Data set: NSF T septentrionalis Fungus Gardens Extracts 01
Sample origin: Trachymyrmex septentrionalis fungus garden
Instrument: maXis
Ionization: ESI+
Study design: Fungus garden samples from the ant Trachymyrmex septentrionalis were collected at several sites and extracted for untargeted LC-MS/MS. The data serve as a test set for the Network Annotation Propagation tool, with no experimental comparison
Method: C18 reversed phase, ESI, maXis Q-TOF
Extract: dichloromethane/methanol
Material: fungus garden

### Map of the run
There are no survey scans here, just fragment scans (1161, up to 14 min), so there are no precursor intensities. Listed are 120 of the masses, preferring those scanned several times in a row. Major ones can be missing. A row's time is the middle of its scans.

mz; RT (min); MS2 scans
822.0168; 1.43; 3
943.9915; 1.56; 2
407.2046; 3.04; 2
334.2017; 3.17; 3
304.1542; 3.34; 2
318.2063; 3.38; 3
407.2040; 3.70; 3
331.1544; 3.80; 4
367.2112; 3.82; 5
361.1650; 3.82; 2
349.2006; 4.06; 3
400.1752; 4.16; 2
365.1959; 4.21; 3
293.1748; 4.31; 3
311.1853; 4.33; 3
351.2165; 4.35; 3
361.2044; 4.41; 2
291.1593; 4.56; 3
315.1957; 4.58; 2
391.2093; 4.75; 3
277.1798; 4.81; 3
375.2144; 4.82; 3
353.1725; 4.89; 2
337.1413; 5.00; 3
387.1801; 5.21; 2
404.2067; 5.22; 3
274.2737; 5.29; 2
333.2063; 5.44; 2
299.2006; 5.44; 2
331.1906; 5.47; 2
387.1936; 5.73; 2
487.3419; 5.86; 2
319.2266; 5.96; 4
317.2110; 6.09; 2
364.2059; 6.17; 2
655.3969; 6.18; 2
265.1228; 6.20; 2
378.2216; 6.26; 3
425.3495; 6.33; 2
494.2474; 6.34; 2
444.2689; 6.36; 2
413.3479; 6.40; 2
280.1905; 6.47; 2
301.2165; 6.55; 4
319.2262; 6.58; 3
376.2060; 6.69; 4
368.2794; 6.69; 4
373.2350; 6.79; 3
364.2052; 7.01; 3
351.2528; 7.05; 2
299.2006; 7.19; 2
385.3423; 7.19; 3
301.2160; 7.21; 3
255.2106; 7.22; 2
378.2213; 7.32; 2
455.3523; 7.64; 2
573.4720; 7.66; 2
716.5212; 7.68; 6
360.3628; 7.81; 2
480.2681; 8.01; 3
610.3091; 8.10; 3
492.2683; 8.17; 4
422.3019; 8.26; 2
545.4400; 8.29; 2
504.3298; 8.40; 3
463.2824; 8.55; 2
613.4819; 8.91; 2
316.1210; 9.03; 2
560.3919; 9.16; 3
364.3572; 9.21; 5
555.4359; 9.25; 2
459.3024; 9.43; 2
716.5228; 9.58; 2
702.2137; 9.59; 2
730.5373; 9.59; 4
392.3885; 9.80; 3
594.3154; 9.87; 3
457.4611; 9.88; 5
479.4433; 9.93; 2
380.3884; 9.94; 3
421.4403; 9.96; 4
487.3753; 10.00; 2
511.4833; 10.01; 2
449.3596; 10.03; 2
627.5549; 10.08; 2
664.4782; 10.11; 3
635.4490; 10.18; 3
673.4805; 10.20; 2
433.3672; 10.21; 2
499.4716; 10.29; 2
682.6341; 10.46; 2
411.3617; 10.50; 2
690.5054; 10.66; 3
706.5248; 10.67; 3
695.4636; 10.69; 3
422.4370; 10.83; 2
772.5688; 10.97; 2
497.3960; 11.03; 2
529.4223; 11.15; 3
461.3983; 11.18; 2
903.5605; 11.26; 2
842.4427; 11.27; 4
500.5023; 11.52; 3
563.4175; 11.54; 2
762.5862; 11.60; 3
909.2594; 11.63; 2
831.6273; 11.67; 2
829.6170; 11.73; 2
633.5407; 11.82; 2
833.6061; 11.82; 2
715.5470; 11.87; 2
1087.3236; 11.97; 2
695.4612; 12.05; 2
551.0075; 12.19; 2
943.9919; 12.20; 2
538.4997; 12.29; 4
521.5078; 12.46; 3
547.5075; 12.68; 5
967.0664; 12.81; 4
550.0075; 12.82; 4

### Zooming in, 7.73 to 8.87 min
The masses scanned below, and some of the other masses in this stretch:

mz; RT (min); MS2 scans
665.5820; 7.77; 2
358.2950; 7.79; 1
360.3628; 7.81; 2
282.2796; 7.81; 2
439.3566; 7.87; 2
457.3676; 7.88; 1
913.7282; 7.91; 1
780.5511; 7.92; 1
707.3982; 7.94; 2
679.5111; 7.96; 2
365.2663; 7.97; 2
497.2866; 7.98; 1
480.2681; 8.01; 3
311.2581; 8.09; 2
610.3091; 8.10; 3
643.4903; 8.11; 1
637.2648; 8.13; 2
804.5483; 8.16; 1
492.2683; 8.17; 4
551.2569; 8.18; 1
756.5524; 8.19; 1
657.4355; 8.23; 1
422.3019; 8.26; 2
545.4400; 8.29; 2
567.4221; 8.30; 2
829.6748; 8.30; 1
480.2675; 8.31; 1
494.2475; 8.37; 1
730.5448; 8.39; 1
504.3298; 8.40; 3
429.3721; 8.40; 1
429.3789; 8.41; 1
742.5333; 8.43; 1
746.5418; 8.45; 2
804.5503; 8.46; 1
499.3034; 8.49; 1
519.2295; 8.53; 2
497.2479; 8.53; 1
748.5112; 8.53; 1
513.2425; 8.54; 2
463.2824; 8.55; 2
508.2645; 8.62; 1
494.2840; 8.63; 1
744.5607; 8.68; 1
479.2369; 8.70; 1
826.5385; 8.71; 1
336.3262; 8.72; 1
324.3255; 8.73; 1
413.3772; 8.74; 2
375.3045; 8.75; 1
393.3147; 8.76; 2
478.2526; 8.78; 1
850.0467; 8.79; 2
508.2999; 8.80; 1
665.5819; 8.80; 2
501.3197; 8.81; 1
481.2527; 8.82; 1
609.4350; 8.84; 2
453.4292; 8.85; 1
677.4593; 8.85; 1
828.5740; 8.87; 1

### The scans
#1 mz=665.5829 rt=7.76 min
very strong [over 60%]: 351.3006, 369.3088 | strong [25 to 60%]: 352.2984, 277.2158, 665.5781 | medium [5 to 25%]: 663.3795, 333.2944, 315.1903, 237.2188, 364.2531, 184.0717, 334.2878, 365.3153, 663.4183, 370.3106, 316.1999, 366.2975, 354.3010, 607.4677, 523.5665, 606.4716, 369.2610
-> Best ion formula, uncertain: C40H77N2O5+.

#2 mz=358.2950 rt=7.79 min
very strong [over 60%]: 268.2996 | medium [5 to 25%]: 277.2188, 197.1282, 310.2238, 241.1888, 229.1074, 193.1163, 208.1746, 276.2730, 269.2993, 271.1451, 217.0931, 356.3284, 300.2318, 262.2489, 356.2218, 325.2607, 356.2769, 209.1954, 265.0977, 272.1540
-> Best ion formula, uncertain: C20H40NO4+.

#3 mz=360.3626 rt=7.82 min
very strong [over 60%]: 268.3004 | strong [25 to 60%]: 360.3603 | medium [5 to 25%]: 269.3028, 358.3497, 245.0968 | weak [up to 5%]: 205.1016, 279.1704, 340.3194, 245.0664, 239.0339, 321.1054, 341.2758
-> [M]+ of C25H46N; a weak lead is Cetalkonium, CCCCCCCCCCCCCCCC[N+](C)(C)Cc1ccccc1 or something close to it. Confidence 0.62. Likely class: Benzene and substituted derivatives.
Peak formulas, by exact mass:
360.3603 precursor
268.3004 C18H38N+ (loss of C7H8)

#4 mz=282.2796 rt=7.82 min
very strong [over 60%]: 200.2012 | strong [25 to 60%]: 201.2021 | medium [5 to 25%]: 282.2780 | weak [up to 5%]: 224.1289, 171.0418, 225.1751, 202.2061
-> Ion formula C18H36NO+; adduct and structure open. A better scan would help confirm this. Confidence 0.92.
Peak formulas, by exact mass:
282.2780 precursor
200.2012 C12H26NO+ (loss of C6H10)

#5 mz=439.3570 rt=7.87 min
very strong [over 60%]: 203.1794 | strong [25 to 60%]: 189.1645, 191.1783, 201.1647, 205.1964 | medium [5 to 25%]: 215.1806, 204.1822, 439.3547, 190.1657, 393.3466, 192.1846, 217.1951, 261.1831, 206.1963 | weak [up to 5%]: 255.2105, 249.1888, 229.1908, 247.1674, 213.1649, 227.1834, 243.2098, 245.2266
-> Ion formula C30H47O2+; adduct and structure open. A better scan would help confirm this. Confidence 0.95.
Peak formulas, by exact mass:
439.3547 precursor
255.2105 C19H27+
243.2098 C18H27+
217.1951 C16H25+
203.1794 C15H23+
191.1783 C14H23+
189.1645 C14H21+

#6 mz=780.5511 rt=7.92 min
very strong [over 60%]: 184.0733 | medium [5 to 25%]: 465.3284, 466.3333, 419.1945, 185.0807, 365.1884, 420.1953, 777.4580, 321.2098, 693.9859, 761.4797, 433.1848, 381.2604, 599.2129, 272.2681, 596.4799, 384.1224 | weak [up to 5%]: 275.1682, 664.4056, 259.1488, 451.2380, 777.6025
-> [M+H]+ of PC 36:5, C44H78NO8P (rule-based lipid annotation).
Peak formulas, by exact mass:
259.1488 C20H19+
185.0807 C9H13O4+
184.0733 C5H15NO4P+

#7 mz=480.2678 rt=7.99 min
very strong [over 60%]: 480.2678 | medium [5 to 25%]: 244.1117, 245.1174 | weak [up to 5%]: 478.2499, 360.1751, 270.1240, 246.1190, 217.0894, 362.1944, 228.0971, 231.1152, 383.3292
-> Candidate ion formulas, none certain: C22H39N3NaO7+, score 0.09.

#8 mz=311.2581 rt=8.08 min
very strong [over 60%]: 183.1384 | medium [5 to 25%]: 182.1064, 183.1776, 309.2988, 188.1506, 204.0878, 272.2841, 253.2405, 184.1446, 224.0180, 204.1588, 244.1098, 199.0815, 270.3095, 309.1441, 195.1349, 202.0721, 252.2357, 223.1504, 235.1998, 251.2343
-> Best ion formula, uncertain: C19H35O3+. Confidence 0.68.
Peak formulas, by exact mass:
183.1384 C11H19O2+
Chance of each structure for C19H34O3 [M+H]+:
5-heptyl-4-oct-1-en-3-yloxyoxolan-2-one, C=CC(CCCCC)OC1CC(=O)OC1CCCCCCC, p=0.17
other, p=0.83

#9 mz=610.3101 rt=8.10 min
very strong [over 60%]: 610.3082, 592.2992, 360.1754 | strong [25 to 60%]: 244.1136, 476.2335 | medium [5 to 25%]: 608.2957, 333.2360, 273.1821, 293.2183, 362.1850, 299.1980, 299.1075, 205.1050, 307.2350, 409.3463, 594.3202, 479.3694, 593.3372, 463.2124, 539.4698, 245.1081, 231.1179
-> Losses from the precursor: H2O to 592.2992. Candidate ion formulas, none certain: C33H44N3O8+, score 0.11.

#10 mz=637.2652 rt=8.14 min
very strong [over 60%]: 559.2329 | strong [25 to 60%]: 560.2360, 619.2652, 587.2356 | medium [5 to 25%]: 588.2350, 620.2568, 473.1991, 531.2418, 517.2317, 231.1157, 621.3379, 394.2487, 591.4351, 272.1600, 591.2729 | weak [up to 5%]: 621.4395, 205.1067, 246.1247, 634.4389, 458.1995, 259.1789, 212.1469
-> Best ion formula, uncertain: C36H37N4O7+. Confidence 0.79.
Peak formulas, by exact mass:
588.2350 C35H32N4O5+•
559.2329 C34H31N4O4+ (loss of C2H6O3)
517.2317 C30H33N2O6+
272.1600 C12H22N3O4+
231.1157 C18H15+
205.1067 C9H17O5+

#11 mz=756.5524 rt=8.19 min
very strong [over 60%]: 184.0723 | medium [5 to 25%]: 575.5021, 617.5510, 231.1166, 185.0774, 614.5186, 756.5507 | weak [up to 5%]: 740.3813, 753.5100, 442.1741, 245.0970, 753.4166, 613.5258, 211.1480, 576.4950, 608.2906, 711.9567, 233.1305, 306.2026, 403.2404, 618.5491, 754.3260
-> [M+H]+ of PC 34:3, C42H78NO8P (rule-based lipid annotation).
Peak formulas, by exact mass:
756.5507 precursor
617.5510 C40H73O4+
575.5021 C37H67O4+
245.0970 C18H13O+
231.1166 C18H15+
211.1480 C16H19+
184.0723 C5H15NO4P+

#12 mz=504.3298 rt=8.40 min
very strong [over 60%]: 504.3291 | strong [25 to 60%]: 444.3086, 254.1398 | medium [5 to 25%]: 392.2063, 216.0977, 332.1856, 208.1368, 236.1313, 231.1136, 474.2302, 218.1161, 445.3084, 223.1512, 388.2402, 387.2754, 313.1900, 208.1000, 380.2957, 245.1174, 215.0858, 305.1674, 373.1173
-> Ion formula C27H47NNaO6+; adduct and structure open. A better scan would help confirm this.

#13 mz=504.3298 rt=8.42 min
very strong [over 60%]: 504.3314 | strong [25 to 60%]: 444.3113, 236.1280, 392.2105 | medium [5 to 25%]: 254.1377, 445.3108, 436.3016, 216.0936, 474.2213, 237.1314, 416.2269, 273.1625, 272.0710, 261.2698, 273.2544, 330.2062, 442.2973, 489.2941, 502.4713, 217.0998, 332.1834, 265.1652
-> Ion formula C27H47NNaO6+; adduct and structure open. A better scan would help confirm this.

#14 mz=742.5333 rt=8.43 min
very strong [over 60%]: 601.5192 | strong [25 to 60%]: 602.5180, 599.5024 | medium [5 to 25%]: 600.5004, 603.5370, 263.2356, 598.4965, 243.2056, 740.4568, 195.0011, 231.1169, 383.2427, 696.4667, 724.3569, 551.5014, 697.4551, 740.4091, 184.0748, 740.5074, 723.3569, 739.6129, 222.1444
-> Best ion formula, uncertain: C41H77NO8P+. A better scan would help confirm this. Confidence 0.78.
Peak formulas, by exact mass:
603.5370 C39H71O4+
601.5192 C39H69O4+
600.5004 C38H66NO4+
599.5024 C39H67O4+
598.4965 C35H69NO4P+
551.5014 C35H67O4+
263.2356 C18H31O+
231.1169 C18H15+
184.0748 C12H10NO+

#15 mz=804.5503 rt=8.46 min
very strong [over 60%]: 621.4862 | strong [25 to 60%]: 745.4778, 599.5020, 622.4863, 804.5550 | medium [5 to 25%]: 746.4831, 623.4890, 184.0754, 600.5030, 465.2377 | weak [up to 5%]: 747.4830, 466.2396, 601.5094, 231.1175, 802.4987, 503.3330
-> A weak lead: PC 36:4, C44H80NO8P, [M+Na]+. Confidence 0.54.
Peak formulas, by exact mass:
804.5550 precursor
746.4831 C41H72NaO8P+•
745.4778 C41H71NaO8P+ (loss of C3H9N)
184.0754 C12H10NO+

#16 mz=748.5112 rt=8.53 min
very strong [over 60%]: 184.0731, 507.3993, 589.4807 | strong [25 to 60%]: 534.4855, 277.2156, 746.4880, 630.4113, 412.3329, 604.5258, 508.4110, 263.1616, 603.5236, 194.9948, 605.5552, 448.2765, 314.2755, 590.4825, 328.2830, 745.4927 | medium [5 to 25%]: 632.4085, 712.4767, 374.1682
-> Likely the lipid PS 33:1 (C39H74NO10P, [M+H]+). Confidence 0.74.
Peak formulas, by exact mass:
632.4085 C36H59NO6P+
630.4113 C33H61NO8P+
603.5236 C38H69NO4+•
589.4807 C37H65O5+
534.4855 C34H64NO3+
508.4110 C27H59NO5P+
328.2830 C19H38NO3+
277.2156 C18H29O2+
184.0731 C5H15NO4P+

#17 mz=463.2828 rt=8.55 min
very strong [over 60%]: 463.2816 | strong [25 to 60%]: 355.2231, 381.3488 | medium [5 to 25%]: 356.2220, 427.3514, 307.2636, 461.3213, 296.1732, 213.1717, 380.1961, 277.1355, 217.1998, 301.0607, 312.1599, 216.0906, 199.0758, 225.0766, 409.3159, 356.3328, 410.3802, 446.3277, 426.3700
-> Best ion formula, uncertain: C28H40NaO4+. A better scan would help confirm this.

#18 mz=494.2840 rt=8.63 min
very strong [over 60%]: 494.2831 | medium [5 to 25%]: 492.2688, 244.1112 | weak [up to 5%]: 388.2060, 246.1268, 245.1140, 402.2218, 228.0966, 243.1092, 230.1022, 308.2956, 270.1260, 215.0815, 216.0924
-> Candidate ion formulas, none certain: C21H46NNaO8P+, score 0.20.

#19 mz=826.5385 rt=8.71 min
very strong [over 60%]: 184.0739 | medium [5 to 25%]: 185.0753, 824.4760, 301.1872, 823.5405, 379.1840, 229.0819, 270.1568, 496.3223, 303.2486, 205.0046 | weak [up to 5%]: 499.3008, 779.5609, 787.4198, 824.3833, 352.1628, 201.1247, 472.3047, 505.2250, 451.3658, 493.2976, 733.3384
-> Lipid: PC 40:10 (C48H76NO8P, [M+H]+).
Peak formulas, by exact mass:
205.0046 C10H6O3P+
184.0739 C5H15NO4P+

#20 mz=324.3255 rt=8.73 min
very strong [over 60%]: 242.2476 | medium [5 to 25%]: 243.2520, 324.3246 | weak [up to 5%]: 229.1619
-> Ion formula C21H42NO+; adduct and structure open. Confidence 0.99.
Peak formulas, by exact mass:
324.3246 precursor
242.2476 C15H32NO+ (loss of C6H10)

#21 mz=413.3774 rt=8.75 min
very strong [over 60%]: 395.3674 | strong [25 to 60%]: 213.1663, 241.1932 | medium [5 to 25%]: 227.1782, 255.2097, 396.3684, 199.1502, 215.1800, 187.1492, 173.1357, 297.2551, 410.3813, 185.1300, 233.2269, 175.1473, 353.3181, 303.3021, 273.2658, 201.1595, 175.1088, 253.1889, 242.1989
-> Ion formula C29H49O+; adduct and structure open.

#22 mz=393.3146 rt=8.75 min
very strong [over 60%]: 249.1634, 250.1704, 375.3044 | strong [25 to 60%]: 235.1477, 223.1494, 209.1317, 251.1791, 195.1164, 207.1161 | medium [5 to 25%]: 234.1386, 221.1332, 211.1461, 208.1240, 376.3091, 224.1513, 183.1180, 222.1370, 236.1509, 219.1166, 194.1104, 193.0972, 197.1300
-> Best ion formula, uncertain: C28H41O+. Confidence 0.86.
Peak formulas, by exact mass:
375.3044 C28H39+ (loss of H2O)
251.1791 C19H23+
250.1704 C19H22+•
249.1634 C19H21+
235.1477 C18H19+
221.1332 C17H17+
209.1317 C16H17+
208.1240 C16H16+•
207.1161 C16H15+
195.1164 C15H15+

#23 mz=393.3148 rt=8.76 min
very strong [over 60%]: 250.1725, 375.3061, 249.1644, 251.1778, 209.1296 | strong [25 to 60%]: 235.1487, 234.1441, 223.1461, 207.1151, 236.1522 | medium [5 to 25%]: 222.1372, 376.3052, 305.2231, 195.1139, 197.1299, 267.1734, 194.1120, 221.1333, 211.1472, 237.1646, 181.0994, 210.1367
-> Best ion formula, uncertain: C28H41O+. A better scan would help confirm this.

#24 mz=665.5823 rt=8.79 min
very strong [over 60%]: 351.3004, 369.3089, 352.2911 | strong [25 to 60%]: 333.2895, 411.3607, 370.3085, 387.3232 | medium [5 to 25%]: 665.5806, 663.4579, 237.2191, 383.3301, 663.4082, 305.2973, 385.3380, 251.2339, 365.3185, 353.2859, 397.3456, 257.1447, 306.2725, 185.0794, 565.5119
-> Best ion formula, uncertain: C40H77N2O5+. A better scan would help confirm this.

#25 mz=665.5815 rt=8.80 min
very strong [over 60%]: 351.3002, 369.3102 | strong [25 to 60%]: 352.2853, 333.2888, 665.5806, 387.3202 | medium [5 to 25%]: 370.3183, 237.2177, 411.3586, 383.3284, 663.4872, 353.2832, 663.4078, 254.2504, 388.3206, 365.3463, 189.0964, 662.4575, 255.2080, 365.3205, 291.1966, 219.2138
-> C40H77N2O5+; most likely C40H76N2O5 as [M+H]+. No structure assigned. Confidence 0.94. Likely class: Carboxylic acids and derivatives.
Peak formulas, by exact mass:
665.5806 precursor
411.3586 C24H47N2O3+
387.3202 C21H43N2O4+
369.3102 C21H41N2O3+
365.3205 C27H41+
353.2832 C25H37O+
352.2853 C21H38NO3+
351.3002 C21H39N2O2+
333.2888 C21H37N2O+
291.1966 C18H27O3+
Chance of each structure for C40H76N2O5 [M+H]+:
CCCCCCCCCCCCCC(CC(=O)NC(CCCN)C(=O)O)OC(=O)CCCCCCCCCC1CC1CCCCCC, p=0.21
CCCCCCCCCC=CCCCCCCCC(=O)OC(CCCCCCCC)CCCCCCC(=O)NC(CCCN)C(=O)O, p=0.18
other, p=0.61

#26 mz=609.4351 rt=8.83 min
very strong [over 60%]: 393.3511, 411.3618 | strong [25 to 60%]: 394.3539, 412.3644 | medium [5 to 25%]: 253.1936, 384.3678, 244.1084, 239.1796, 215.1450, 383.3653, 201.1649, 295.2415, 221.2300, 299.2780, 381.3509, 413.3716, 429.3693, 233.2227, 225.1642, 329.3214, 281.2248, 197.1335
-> Best ion formula, uncertain: C35H61O8+.

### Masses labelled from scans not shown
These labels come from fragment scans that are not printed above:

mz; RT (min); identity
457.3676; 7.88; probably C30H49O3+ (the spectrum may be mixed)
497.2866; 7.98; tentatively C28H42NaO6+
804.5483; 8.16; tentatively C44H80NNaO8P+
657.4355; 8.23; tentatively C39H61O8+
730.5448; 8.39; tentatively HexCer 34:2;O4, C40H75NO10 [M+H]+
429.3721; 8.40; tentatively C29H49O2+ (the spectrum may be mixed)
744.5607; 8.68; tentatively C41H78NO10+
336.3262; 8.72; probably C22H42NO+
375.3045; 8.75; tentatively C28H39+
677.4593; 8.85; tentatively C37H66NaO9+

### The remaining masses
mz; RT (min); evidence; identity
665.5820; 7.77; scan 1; tentatively C40H77N2O5+
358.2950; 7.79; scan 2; tentatively C20H40NO4+
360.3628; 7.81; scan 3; tentatively Cetalkonium or an isomer, C25H46N [M]+, usually a lab contaminant
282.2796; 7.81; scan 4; probably C18H36NO+
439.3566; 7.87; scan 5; probably C30H47O2+
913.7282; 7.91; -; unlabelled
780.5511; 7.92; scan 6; PC 36:5, C44H78NO8P [M+H]+
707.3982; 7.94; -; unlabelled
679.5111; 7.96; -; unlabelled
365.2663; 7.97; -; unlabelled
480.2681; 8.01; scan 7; unlabelled
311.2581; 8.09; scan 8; tentatively C19H35O3+
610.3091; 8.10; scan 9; unlabelled
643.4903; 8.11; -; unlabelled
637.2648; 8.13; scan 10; tentatively C36H37N4O7+
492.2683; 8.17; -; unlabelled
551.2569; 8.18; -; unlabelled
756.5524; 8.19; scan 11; PC 34:3, C42H78NO8P [M+H]+
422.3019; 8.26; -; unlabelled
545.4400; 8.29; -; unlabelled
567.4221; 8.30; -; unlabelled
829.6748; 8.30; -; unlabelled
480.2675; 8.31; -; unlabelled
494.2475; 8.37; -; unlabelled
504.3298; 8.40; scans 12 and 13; probably C27H47NNaO6+
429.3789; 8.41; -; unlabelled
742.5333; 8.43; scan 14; tentatively C41H77NO8P+
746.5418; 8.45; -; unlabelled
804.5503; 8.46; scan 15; tentatively PC 36:4, C44H80NO8P [M+Na]+
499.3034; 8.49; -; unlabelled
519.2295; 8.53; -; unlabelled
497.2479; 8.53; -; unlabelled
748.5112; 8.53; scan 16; likely PS 33:1, C39H74NO10P [M+H]+
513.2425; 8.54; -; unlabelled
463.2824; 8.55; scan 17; tentatively C28H40NaO4+
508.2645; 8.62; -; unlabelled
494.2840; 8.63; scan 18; unlabelled
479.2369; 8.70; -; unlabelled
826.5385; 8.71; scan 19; PC 40:10, C48H76NO8P [M+H]+
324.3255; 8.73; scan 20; C21H42NO+
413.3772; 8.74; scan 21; probably C29H49O+
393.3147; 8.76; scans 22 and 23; tentatively C28H41O+
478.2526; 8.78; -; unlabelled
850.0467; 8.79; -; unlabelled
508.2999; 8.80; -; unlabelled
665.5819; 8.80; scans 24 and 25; probably C40H76N2O5 [M+H]+
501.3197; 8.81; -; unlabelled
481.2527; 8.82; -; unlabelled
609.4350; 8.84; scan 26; tentatively C35H61O8+
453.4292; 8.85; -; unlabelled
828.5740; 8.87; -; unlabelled